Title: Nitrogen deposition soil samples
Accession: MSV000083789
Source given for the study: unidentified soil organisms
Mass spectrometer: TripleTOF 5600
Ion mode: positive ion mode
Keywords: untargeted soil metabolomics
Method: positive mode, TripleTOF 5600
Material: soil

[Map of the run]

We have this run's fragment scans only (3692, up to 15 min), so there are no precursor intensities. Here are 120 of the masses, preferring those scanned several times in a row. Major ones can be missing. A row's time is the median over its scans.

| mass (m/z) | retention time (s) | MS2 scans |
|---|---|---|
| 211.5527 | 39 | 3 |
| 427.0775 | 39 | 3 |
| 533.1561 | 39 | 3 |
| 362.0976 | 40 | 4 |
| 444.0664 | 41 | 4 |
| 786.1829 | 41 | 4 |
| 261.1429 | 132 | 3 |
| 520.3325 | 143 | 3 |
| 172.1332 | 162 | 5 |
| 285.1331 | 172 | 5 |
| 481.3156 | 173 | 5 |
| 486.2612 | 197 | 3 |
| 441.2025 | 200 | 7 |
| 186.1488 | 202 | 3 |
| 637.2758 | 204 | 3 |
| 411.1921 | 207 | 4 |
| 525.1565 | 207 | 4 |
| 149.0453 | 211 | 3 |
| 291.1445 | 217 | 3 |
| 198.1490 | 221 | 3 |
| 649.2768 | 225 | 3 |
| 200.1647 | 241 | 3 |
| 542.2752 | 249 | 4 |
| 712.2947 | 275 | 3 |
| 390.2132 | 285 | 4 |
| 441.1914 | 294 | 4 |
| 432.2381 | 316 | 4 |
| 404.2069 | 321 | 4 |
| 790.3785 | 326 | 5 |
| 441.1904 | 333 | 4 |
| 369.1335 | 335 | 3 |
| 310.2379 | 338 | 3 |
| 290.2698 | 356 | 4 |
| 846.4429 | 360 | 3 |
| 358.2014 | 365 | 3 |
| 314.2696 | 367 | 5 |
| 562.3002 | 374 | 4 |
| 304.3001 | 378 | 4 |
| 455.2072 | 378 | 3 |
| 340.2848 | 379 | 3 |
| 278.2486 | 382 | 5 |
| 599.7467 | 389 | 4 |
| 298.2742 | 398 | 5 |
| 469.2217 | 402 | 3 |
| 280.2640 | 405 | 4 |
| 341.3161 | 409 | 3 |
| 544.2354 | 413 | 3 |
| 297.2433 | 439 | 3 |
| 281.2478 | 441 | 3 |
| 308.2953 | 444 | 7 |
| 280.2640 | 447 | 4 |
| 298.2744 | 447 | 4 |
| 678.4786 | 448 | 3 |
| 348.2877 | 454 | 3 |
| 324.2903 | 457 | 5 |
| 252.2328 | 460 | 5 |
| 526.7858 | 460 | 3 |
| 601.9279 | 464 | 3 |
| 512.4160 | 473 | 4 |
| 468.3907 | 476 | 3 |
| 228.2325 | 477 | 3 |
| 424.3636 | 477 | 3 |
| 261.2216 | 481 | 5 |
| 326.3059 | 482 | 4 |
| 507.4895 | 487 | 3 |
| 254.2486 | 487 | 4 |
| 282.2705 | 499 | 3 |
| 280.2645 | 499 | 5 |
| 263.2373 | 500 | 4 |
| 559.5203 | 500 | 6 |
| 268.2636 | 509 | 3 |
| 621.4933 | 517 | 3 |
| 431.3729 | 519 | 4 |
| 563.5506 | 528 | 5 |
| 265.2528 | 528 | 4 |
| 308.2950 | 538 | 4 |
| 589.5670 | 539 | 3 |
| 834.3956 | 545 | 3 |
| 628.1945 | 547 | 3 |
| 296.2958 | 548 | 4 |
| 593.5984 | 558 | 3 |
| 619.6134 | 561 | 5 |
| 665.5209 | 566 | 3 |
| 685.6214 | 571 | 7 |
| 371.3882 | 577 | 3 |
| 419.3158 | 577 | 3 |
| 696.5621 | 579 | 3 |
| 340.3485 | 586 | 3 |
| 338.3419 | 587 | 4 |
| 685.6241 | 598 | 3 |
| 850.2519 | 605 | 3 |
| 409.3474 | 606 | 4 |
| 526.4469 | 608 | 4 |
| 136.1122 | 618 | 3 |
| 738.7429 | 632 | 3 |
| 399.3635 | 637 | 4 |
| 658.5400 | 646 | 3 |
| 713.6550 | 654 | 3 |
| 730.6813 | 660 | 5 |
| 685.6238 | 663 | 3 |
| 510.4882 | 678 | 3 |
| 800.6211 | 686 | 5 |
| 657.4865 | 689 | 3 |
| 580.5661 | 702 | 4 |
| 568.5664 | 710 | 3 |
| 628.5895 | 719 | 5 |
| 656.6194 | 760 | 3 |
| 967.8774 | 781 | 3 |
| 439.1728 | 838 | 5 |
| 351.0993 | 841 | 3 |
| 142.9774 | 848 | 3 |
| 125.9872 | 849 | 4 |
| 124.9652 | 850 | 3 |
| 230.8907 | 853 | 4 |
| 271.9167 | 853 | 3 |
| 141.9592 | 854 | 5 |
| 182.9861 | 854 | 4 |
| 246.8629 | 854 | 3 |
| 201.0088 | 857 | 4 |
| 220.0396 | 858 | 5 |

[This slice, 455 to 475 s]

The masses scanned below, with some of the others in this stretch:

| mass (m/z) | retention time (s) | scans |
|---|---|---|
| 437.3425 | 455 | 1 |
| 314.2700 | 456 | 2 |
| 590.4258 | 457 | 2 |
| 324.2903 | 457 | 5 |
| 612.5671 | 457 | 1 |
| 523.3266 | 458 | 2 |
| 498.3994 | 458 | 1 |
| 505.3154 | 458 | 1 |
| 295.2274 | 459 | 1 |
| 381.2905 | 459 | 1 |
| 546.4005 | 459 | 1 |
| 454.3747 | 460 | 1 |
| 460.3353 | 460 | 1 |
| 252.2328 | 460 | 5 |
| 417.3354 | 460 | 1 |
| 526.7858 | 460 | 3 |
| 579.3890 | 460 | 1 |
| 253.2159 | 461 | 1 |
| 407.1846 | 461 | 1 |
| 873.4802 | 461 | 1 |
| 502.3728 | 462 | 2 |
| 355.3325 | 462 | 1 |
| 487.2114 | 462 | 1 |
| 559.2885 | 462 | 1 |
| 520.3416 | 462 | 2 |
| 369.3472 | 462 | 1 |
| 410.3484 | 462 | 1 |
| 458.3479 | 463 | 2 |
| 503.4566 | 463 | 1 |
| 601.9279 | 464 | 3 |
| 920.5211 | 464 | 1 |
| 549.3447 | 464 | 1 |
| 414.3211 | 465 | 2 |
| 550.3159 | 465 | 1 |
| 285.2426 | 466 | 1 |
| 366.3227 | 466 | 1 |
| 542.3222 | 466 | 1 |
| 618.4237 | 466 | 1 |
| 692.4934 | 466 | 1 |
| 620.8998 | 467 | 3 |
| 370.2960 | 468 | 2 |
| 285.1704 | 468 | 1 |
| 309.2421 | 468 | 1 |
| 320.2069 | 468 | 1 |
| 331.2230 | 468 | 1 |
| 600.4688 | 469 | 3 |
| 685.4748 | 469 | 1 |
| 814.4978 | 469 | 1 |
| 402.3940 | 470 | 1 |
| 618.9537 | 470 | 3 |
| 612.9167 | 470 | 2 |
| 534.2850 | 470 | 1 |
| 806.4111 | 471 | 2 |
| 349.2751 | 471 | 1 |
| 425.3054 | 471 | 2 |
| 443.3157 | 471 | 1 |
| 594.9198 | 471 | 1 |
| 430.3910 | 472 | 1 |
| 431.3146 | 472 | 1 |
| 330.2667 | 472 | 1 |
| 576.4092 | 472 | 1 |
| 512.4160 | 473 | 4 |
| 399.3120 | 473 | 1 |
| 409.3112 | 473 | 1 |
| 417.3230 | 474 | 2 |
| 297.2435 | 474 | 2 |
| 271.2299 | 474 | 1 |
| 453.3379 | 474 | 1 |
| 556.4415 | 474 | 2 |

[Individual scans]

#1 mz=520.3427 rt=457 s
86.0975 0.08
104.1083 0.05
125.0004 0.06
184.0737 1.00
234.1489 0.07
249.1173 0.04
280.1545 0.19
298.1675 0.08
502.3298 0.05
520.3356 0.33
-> Fragments are those of a lysophosphatidylcholine. Mass fits LPC 18:2, C26H50NO7P, as [M+H]+. Double-bond position and branching are not determined.
Peak formulas, by exact mass:
  520.3356 C26H51NO7P+ precursor
  502.3298 C26H49NO6P+
  280.1545 C15H22NO4+
  234.1489 C14H20NO2+
  184.0737 C5H15NO4P+
  125.0004 C2H6O4P+
  104.1083 C5H14NO+
  86.0975 C5H12N+

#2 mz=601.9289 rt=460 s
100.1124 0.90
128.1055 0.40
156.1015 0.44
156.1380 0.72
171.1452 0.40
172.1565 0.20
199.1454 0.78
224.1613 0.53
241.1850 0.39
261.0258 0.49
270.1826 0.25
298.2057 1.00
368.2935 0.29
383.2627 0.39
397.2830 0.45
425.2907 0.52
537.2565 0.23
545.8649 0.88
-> Losses from the precursor: C4H8 to 545.8649. Fragments with one fitting formula: 100.1124 C6H14N+.

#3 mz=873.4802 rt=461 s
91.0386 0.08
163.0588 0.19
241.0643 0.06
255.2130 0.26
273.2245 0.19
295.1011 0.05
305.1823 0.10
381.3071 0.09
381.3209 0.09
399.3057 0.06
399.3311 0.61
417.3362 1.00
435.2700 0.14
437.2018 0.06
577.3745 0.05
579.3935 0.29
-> Tentatively CC1CCC2(OC1)OC1CC3C4CCC5CC(OC6OC(COC7OCC(O)C(O)C7O)C(O)C(O)C6OC6OC(CO)C(O)C(O)C6O)CCC5(C)C4CCC3(C)C1C2C or a related isomer (C44H72O17, [M+H]+).
Structure candidates for C44H72O17 [M+H]+, most likely first:
  0.16 CC1CCC2(OC1)OC1CC3C4CCC5CC(OC6OC(COC7OCC(O)C(O)C7O)C(O)C(O)C6OC6OC(CO)C(O)C(O)C6O)CCC5(C)C4CCC3(C)C1C2C
  0.15 CC1CCC2(OC1)OC1CC3C4CCC5CC(OC6OC(COC7OCC(O)C(O)C7O)C(OC7OC(CO)C(O)C(O)C7O)C(O)C6O)CCC5(C)C4CCC3(C)C1C2C
  0.10 CC1CCC2(OC1)OC1CC3C4CCC5CC(OC6OC(CO)C(O)C(OC7OCC(O)C(O)C7O)C6OC6OC(CO)C(O)C(O)C6O)CCC5(C)C4CCC3(C)C1C2C
  0.10 CC1CCC2(OC1)OC1CC3C4CCC5CC(OC6OC(CO)C(OC7OCC(O)C(O)C7O)C(O)C6OC6OC(CO)C(O)C(O)C6O)CCC5(C)C4CCC3(C)C1C2C
  0.07 Capsicoside C2, CC1CCC2(OC1)OC1CC3C4CCC5CC(OC6OC(CO)C(OC7OC(CO)C(O)C(OC8OCC(O)C(O)C8O)C7O)C(O)C6O)CCC5(C)C4CCC3(C)C1C2C
  0.42 other
Peak formulas, by exact mass:
  579.3935 C33H55O8+
  577.3745 C33H53O8+
  437.2018 C19H33O11+
  435.2700 C32H35O+
  417.3362 C27H45O3+
  399.3057 C30H39+
  295.1011 C11H19O9+
  273.2245 C19H29O+
  255.2130 C19H27+
  91.0386 C3H7O3+

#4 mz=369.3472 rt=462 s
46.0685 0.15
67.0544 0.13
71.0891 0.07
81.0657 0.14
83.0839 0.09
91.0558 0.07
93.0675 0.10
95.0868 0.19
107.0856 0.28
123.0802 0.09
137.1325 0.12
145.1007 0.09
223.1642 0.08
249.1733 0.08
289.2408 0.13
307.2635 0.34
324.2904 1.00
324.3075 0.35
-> Losses from the precursor: C2H7N to 324.2904. Fragments with one fitting formula: 95.0868 C7H11+.

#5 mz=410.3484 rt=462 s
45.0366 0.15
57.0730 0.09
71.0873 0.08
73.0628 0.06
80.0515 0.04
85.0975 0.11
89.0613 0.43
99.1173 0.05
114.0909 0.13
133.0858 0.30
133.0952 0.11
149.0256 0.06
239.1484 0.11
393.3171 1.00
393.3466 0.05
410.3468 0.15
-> Ion formula C21H48NO6+; adduct and structure open. This scan alone may not settle the call.

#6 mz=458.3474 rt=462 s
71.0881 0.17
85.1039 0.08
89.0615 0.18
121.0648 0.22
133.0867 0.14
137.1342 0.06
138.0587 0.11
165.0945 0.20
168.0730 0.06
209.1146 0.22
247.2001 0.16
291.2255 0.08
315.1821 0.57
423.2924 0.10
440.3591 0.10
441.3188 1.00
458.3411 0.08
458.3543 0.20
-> Tentatively CCCCCCC(C)(C)c1ccc(OCCOCCOCCOCCOCCO)cc1 or a related isomer (C25H44O6, [M+NH4]+). Likely class: Benzene and substituted derivatives.
Structure candidates for C25H44O6 [M+NH4]+, most likely first:
  0.45 CCCCCCC(C)(C)c1ccc(OCCOCCOCCOCCOCCO)cc1
  0.06 CCCCCCCCCc1ccc(OCCOCCOCCOCCOCCO)cc1
  0.04 CCC(C)CCC(CC)c1ccc(OCCOCCOCCOCCOCCO)cc1
  0.04 CCCCCC(C)(CC)c1ccc(OCCOCCOCCOCCOCCO)cc1
  0.41 other
Peak formulas, by exact mass:
  458.3543 C25H48NO6+ precursor
  441.3188 C25H45O6+
  315.1821 C16H27O6+
  137.1342 C10H17+
  121.0648 C8H9O+

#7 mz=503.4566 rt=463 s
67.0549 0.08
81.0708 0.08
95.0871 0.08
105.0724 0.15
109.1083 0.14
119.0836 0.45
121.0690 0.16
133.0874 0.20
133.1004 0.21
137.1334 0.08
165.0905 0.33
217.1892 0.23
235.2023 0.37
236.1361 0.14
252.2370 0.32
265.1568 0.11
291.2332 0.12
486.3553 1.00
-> Ion formula probably C32H59N2O2+. Another ion of the same compound would help confirm this. Much of the strong signal is not assigned to this ion.

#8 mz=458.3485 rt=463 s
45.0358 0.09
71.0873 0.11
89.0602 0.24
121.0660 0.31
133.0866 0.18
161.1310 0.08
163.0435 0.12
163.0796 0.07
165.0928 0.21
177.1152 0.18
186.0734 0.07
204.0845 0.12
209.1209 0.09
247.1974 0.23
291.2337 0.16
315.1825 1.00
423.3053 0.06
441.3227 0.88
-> Tentatively CCCCCCC(C)(C)c1ccc(OCCOCCOCCOCCOCCO)cc1 or a related isomer (C25H44O6, [M+NH4]+).
Structure candidates for C25H44O6 [M+NH4]+, most likely first:
  0.38 CCCCCCC(C)(C)c1ccc(OCCOCCOCCOCCOCCO)cc1
  0.12 CCCCCCCCCc1ccc(OCCOCCOCCOCCOCCO)cc1
  0.03 CCC(C)CCC(CC)c1ccc(OCCOCCOCCOCCOCCO)cc1
  0.47 other
Peak formulas, by exact mass:
  441.3227 C25H45O6+
  315.1825 C16H27O6+
  165.0928 C10H13O2+
  121.0660 C8H9O+

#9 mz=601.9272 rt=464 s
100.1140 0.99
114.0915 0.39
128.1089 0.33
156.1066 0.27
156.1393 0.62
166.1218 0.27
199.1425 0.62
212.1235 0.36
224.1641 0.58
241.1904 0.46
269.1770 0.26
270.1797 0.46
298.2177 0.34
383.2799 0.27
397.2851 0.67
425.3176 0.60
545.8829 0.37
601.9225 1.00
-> Fragments with one fitting formula: 128.1089 C7H14NO+, 100.1140 C6H14N+.

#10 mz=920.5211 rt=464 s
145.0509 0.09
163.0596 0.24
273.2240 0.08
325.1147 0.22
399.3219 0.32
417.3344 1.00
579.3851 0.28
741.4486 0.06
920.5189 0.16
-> C45H78NO18+; most likely C45H74O18 as [M+NH4]+. No structure assigned. Likely class: Steroids and steroid derivatives.
Structure candidates for C45H74O18 [M+NH4]+, most likely first:
  0.18 25(S)-schidigera-saponin D3, CC1CCC2(OC1)OC1CC3C4CCC5CC(OC6OC(CO)C(O)C(OC7OC(CO)C(O)C(O)C7O)C6OC6OC(CO)C(O)C(O)C6O)CCC5(C)C4CCC3(C)C1C2C
  0.14 Yuccoside C, CC1CCC2(OC1)OC1CC3C4CCC5CC(OC6OC(CO)C(OC7OC(CO)C(O)C(O)C7OC7OC(CO)C(O)C(O)C7O)C(O)C6O)CCC5(C)C4CCC3(C)C1C2C
  0.07 CC1CCC2(OC1)OC1CC3C4CCC5CC(OC6OC(CO)C(O)C(O)C6OC6OC(CO)C(O)C(OC7OC(CO)C(O)C(O)C7O)C6O)CCC5(C)C4CCC3(C)C1C2C
  0.05 CC1CCC2(OC1)OC1CC3C4CCC5CC(OC6OC(COC7OC(CO)C(OC8OC(CO)C(O)C(O)C8O)C(O)C7O)C(O)C(O)C6O)CCC5(C)C4CCC3(C)C1C2C (in silico)
  0.56 other
Peak formulas, by exact mass:
  920.5189 C45H78NO18+ precursor
  741.4486 C39H65O13+
  417.3344 C27H45O3+
  325.1147 C12H21O10+
  273.2240 C19H29O+
  163.0596 C6H11O5+
  145.0509 C6H9O4+

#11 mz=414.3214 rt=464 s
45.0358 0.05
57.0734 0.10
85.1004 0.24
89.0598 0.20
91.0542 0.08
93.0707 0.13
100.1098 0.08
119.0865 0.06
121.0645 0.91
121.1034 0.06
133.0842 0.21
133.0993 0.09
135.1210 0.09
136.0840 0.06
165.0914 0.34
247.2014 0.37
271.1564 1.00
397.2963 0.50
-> C23H44NO5+; most likely C23H40O5 as [M+NH4]+. No structure assigned.
Peak formulas, by exact mass:
  397.2963 C23H41O5+
  271.1564 C14H23O5+
  165.0914 C10H13O2+
  121.0645 C8H9O+
  119.0865 C9H11+
  93.0707 C7H9+
  91.0542 C7H7+
  85.1004 C6H13+

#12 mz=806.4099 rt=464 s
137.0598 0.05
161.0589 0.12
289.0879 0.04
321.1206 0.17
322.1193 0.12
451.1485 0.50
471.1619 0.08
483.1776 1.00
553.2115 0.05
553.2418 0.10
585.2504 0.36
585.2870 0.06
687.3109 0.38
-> Ion formula probably C45H60NO12+.
Peak formulas, by exact mass:
  585.2504 C35H37O8+
  553.2418 C31H37O9+
  553.2115 C30H33O10+
  483.1776 C30H27O6+
  321.1206 C13H21O9+
  289.0879 C19H13O3+
  161.0589 C10H9O2+
  137.0598 C8H9O2+

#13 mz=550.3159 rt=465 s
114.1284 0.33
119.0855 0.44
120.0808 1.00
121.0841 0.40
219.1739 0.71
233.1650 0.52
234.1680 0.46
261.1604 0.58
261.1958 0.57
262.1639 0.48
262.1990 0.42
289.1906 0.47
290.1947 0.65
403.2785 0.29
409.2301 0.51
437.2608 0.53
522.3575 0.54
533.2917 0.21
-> Losses from the precursor: NH3 to 533.2917. Fragments with one fitting formula: 114.1284 C7H16N+.

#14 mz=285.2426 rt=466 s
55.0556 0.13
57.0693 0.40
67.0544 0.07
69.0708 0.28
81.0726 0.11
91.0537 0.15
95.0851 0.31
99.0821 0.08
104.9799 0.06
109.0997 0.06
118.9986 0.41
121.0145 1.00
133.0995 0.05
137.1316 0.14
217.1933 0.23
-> C17H33O3+; most likely C17H32O3 as [M+H]+. No structure assigned.

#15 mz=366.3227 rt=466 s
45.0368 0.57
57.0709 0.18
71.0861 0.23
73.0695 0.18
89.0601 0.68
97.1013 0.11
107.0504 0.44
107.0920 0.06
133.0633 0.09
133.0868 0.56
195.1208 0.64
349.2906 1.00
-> Ion formula C19H44NO5+; adduct and structure open. This scan alone may not settle the call.

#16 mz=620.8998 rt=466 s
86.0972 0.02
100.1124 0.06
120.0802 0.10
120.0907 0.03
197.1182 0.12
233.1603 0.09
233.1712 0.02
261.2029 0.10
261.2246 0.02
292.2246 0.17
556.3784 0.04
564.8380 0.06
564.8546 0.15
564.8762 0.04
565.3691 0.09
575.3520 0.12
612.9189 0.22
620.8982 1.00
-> Losses from the precursor: C4H8 to 564.8380. Fragments with one fitting formula: 100.1124 C6H14N+, 86.0972 C5H12N+.

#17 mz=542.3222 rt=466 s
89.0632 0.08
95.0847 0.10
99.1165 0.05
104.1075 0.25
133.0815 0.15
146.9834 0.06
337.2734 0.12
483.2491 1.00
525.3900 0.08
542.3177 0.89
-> Comes out with scan 1, and together they fit one molecule, C26H50NO7P, as [M+H]+ there and [M+Na]+ here. The ion is then C26H50NNaO7P+.
Peak formulas, by exact mass:
  542.3177 C26H50NNaO7P+ precursor
  483.2491 C23H41NaO7P+
  104.1075 C5H14NO+
  99.1165 C7H15+

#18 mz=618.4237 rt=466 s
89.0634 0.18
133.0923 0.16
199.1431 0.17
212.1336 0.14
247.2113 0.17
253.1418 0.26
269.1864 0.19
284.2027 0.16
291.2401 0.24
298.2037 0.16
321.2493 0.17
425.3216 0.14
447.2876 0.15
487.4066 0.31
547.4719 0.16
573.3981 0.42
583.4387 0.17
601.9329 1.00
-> Unassigned.

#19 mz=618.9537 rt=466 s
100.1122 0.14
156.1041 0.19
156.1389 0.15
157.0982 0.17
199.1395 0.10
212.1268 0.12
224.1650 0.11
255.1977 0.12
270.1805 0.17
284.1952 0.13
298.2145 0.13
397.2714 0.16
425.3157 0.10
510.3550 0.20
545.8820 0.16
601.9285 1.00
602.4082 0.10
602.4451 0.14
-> Losses from the precursor: NH3 to 601.9285. Fragments with one fitting formula: 100.1122 C6H14N+.

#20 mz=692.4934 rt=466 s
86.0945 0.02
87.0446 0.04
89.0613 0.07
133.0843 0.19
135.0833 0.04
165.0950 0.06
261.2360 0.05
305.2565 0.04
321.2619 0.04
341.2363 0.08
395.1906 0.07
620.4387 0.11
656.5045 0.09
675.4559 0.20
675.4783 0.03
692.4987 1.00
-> Fragments with one fitting formula: 89.0613 C4H9O2+, 87.0446 C4H7O2+. Commonly read as 89.0613 (polyethylene glycol unit), though other structures fit.

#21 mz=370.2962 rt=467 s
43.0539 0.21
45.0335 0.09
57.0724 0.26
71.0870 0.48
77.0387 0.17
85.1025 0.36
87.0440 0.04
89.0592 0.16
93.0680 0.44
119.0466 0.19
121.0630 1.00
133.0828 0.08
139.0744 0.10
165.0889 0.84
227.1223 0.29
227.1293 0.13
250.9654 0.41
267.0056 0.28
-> Ion formula C21H40NO4+; adduct and structure open. Much of the strong signal is not assigned to this ion.

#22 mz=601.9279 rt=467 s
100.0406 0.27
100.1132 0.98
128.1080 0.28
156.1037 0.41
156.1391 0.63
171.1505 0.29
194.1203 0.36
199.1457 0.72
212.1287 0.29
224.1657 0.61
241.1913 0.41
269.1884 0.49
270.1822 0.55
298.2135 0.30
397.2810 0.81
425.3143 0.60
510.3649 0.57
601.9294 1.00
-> Fragments with one fitting formula: 156.1037 C8H14NO2+, 100.1132 C6H14N+, 100.0406 C4H6NO2+.

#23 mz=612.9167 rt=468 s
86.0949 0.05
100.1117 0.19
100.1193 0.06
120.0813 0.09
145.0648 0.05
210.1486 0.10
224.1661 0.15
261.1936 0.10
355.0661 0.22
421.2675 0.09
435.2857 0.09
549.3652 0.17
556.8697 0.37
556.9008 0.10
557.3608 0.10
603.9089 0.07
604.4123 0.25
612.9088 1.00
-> Fragments with one fitting formula: 120.0813 C8H10N+, 100.1117 C6H14N+. Commonly read as 120.0813 (phenylalanine immonium), though other structures fit.

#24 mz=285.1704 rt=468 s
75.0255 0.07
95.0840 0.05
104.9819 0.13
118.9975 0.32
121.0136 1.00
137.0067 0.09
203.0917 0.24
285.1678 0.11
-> Formula candidates: C15H25O5+ 0.45.

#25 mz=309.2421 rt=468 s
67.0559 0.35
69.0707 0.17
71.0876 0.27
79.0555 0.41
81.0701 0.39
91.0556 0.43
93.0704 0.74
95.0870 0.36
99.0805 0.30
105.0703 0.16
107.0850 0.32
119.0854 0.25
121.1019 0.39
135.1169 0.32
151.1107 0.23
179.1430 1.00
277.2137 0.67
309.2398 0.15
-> A weak lead: FA 18:3;O methyl ester, C19H32O3, [M+H]+.
Peak formulas, by exact mass:
  309.2398 C19H33O3+ precursor
  179.1430 C12H19O+
  151.1107 C10H15O+
  135.1169 C10H15+
  121.1019 C9H13+
  119.0854 C9H11+
  107.0850 C8H11+
  105.0703 C8H9+
  99.0805 C6H11O+
  95.0870 C7H11+
  93.0704 C7H9+
  91.0556 C7H7+
  81.0701 C6H9+
  79.0555 C6H7+
  69.0707 C5H9+
  67.0559 C5H7+

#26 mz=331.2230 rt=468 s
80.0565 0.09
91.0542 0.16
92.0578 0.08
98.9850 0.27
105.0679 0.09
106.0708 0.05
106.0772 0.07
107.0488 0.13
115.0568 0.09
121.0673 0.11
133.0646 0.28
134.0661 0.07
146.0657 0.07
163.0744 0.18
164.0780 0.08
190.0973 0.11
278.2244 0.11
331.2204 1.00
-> Elutes with scan 25, and together they fit one molecule, C19H32O3, as [M+H]+ there and [M+Na]+ here. Going by this scan only: Formula candidates: C19H32NaO3+ 0.11.

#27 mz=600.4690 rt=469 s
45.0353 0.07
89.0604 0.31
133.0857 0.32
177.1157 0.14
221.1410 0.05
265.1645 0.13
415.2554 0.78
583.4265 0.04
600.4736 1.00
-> Likely Polidocanol, CCCCCCCCCCCCOCCOCCOCCOCCOCCOCCOCCOCCOCCO or a close isomer (C30H62O10, [M+NH4]+).
Peak formulas, by exact mass:
  600.4736 C30H66NO10+ precursor
  415.2554 C18H39O10+
  265.1645 C12H25O6+
  133.0857 C6H13O3+
  89.0604 C4H9O2+

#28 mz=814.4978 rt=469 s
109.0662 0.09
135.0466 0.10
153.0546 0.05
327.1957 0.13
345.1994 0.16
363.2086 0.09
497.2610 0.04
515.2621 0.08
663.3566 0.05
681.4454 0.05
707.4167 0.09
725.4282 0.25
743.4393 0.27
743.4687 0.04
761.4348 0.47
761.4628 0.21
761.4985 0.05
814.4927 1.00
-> Fragments with one fitting formula: 109.0662 C7H9O+.

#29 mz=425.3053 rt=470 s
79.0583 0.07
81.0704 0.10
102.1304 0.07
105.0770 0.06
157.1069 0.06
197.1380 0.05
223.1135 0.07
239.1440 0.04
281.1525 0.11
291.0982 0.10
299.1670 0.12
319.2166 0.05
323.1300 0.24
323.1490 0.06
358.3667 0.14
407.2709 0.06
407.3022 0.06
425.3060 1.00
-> Ion formula probably C28H41O3+. This scan alone may not settle the call.

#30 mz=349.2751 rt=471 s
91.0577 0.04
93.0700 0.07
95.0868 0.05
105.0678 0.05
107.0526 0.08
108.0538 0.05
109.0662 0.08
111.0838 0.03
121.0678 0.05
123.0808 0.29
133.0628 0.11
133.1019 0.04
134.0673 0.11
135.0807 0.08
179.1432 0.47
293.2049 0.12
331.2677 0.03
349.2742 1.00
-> Ion formula C22H37O3+; adduct and structure open.
Structure candidates for C22H36O3 [M+H]+, most likely first:
  0.20 12,15-Epoxy-13,14-dimethyleicosa-10,12,14-trienoic acid, CCCCCc1oc(C=CCCCCCCCCC(=O)O)c(C)c1C
  0.10 CCCC=Cc1oc(CCCCCCCCCCC(=O)O)c(C)c1C
  0.70 other
Peak formulas, by exact mass:
  349.2742 C22H37O3+ precursor
  179.1432 C12H19O+
  135.0807 C9H11O+
  133.1019 C10H13+
  123.0808 C8H11O+
  109.0662 C7H9O+
  95.0868 C7H11+
  93.0700 C7H9+

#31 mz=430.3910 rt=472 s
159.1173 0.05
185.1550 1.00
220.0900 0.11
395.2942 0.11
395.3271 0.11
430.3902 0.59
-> Formula candidates: C25H52NO4+ 0.43.

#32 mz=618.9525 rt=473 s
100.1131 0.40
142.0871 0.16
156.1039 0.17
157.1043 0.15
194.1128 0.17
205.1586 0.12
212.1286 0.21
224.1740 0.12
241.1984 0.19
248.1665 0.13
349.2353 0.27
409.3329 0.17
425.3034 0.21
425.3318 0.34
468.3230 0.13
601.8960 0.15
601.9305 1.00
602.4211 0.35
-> Losses from the precursor: NH3 to 601.9305. Fragments with one fitting formula: 156.1039 C8H14NO2+, 100.1131 C6H14N+.

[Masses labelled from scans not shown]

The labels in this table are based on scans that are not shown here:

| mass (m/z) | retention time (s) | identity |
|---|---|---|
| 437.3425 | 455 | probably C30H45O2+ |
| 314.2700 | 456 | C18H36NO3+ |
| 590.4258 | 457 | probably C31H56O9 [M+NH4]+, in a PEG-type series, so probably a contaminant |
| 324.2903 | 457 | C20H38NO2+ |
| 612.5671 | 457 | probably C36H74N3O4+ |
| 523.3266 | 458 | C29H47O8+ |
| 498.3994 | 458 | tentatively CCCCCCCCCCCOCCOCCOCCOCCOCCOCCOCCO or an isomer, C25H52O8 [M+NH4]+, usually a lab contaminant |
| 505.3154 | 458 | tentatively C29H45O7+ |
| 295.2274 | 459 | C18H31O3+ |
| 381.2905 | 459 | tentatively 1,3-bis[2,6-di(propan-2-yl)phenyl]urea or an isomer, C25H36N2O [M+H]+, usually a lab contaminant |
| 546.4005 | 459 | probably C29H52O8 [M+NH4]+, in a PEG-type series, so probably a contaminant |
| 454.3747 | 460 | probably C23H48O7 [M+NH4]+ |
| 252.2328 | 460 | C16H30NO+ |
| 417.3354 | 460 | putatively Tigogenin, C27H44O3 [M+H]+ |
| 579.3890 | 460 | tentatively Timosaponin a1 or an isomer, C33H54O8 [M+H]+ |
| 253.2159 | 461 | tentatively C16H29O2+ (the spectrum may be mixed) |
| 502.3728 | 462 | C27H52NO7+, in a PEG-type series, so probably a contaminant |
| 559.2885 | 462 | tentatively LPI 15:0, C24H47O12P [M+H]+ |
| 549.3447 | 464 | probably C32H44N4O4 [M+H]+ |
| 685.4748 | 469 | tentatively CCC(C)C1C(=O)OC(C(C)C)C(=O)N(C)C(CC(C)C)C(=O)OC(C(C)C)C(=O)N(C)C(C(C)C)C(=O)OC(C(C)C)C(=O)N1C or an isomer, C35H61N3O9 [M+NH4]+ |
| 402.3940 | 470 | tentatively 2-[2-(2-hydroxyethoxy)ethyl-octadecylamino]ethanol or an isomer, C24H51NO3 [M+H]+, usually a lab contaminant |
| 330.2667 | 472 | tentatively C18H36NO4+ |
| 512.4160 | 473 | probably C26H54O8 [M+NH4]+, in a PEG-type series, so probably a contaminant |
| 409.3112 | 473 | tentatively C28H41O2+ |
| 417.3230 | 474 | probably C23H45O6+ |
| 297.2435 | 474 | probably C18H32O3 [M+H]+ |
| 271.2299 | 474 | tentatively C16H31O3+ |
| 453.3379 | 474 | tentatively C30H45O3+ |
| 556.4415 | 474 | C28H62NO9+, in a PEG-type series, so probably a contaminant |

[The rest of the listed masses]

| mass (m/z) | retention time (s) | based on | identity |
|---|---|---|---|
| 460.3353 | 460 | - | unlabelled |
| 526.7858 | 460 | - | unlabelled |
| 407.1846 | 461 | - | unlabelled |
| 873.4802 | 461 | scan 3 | tentatively CC1CCC2(OC1)OC1CC3C4CCC5CC(OC6OC(COC7OCC(O)C(O)C7O)C(O)C(O)C6OC6OC(CO)C(O)C(O)C6O)CCC5(C)C4CCC3(C)C1C2C or an isomer, C44H72O17 [M+H]+ |
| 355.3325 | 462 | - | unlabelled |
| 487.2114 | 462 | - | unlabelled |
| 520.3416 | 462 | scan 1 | LPC 18:2, C26H50NO7P [M+H]+ |
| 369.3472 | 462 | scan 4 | unlabelled |
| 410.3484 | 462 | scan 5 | probably C21H48NO6+ |
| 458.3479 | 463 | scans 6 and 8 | tentatively CCCCCCC(C)(C)c1ccc(OCCOCCOCCOCCOCCO)cc1 or an isomer, C25H44O6 [M+NH4]+, usually a lab contaminant |
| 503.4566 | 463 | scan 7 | tentatively C32H59N2O2+ (the spectrum may be mixed) |
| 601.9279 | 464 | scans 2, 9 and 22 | unlabelled |
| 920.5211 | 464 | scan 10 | probably C45H74O18 [M+NH4]+ |
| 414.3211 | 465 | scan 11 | probably C23H40O5 [M+NH4]+, in a PEG-type series, so probably a contaminant |
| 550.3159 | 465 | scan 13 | unlabelled |
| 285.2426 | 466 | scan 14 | probably C17H32O3 [M+H]+ |
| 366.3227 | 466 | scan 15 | probably C19H44NO5+ |
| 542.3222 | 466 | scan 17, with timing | probably [M+Na]+ of the molecule that gives 520.3416 (LPC 18:2) |
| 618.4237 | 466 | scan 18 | unlabelled |
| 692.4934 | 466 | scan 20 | unlabelled |
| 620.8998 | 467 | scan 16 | unlabelled |
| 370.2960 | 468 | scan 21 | probably C21H40NO4+ (the spectrum may be mixed), in a PEG-type series, so probably a contaminant |
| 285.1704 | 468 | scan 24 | unlabelled |
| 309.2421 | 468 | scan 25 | tentatively FA 18:3;O methyl ester, C19H32O3 [M+H]+ |
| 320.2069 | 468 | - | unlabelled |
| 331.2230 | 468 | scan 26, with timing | probably [M+Na]+ of the molecule that gives 309.2421 (tentatively FA 18:3;O methyl ester) |
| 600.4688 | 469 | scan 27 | likely Polidocanol or an isomer, C30H62O10 [M+NH4]+, usually a lab contaminant |
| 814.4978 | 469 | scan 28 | unlabelled |
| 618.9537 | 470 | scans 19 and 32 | unlabelled |
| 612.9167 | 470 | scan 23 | unlabelled |
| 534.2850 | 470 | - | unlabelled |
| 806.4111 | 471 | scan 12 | tentatively C45H60NO12+ |
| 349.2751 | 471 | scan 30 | C22H37O3+ |
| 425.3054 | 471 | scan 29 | tentatively C28H41O3+ |
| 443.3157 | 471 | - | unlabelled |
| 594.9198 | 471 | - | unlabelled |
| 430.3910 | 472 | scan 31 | unlabelled |
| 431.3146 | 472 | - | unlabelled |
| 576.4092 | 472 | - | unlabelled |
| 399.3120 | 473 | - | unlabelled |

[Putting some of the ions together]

- At 462 s, 2 masses probably come from one molecule, LPC 18:2 (C26H50NO7P): 520.3416 [M+H]+ and 542.3222 [M+Na]+.
- At 468 s, 2 masses probably come from one molecule, tentatively FA 18:3;O methyl ester (C19H32O3): 309.2421 [M+H]+ and 331.2230 [M+Na]+.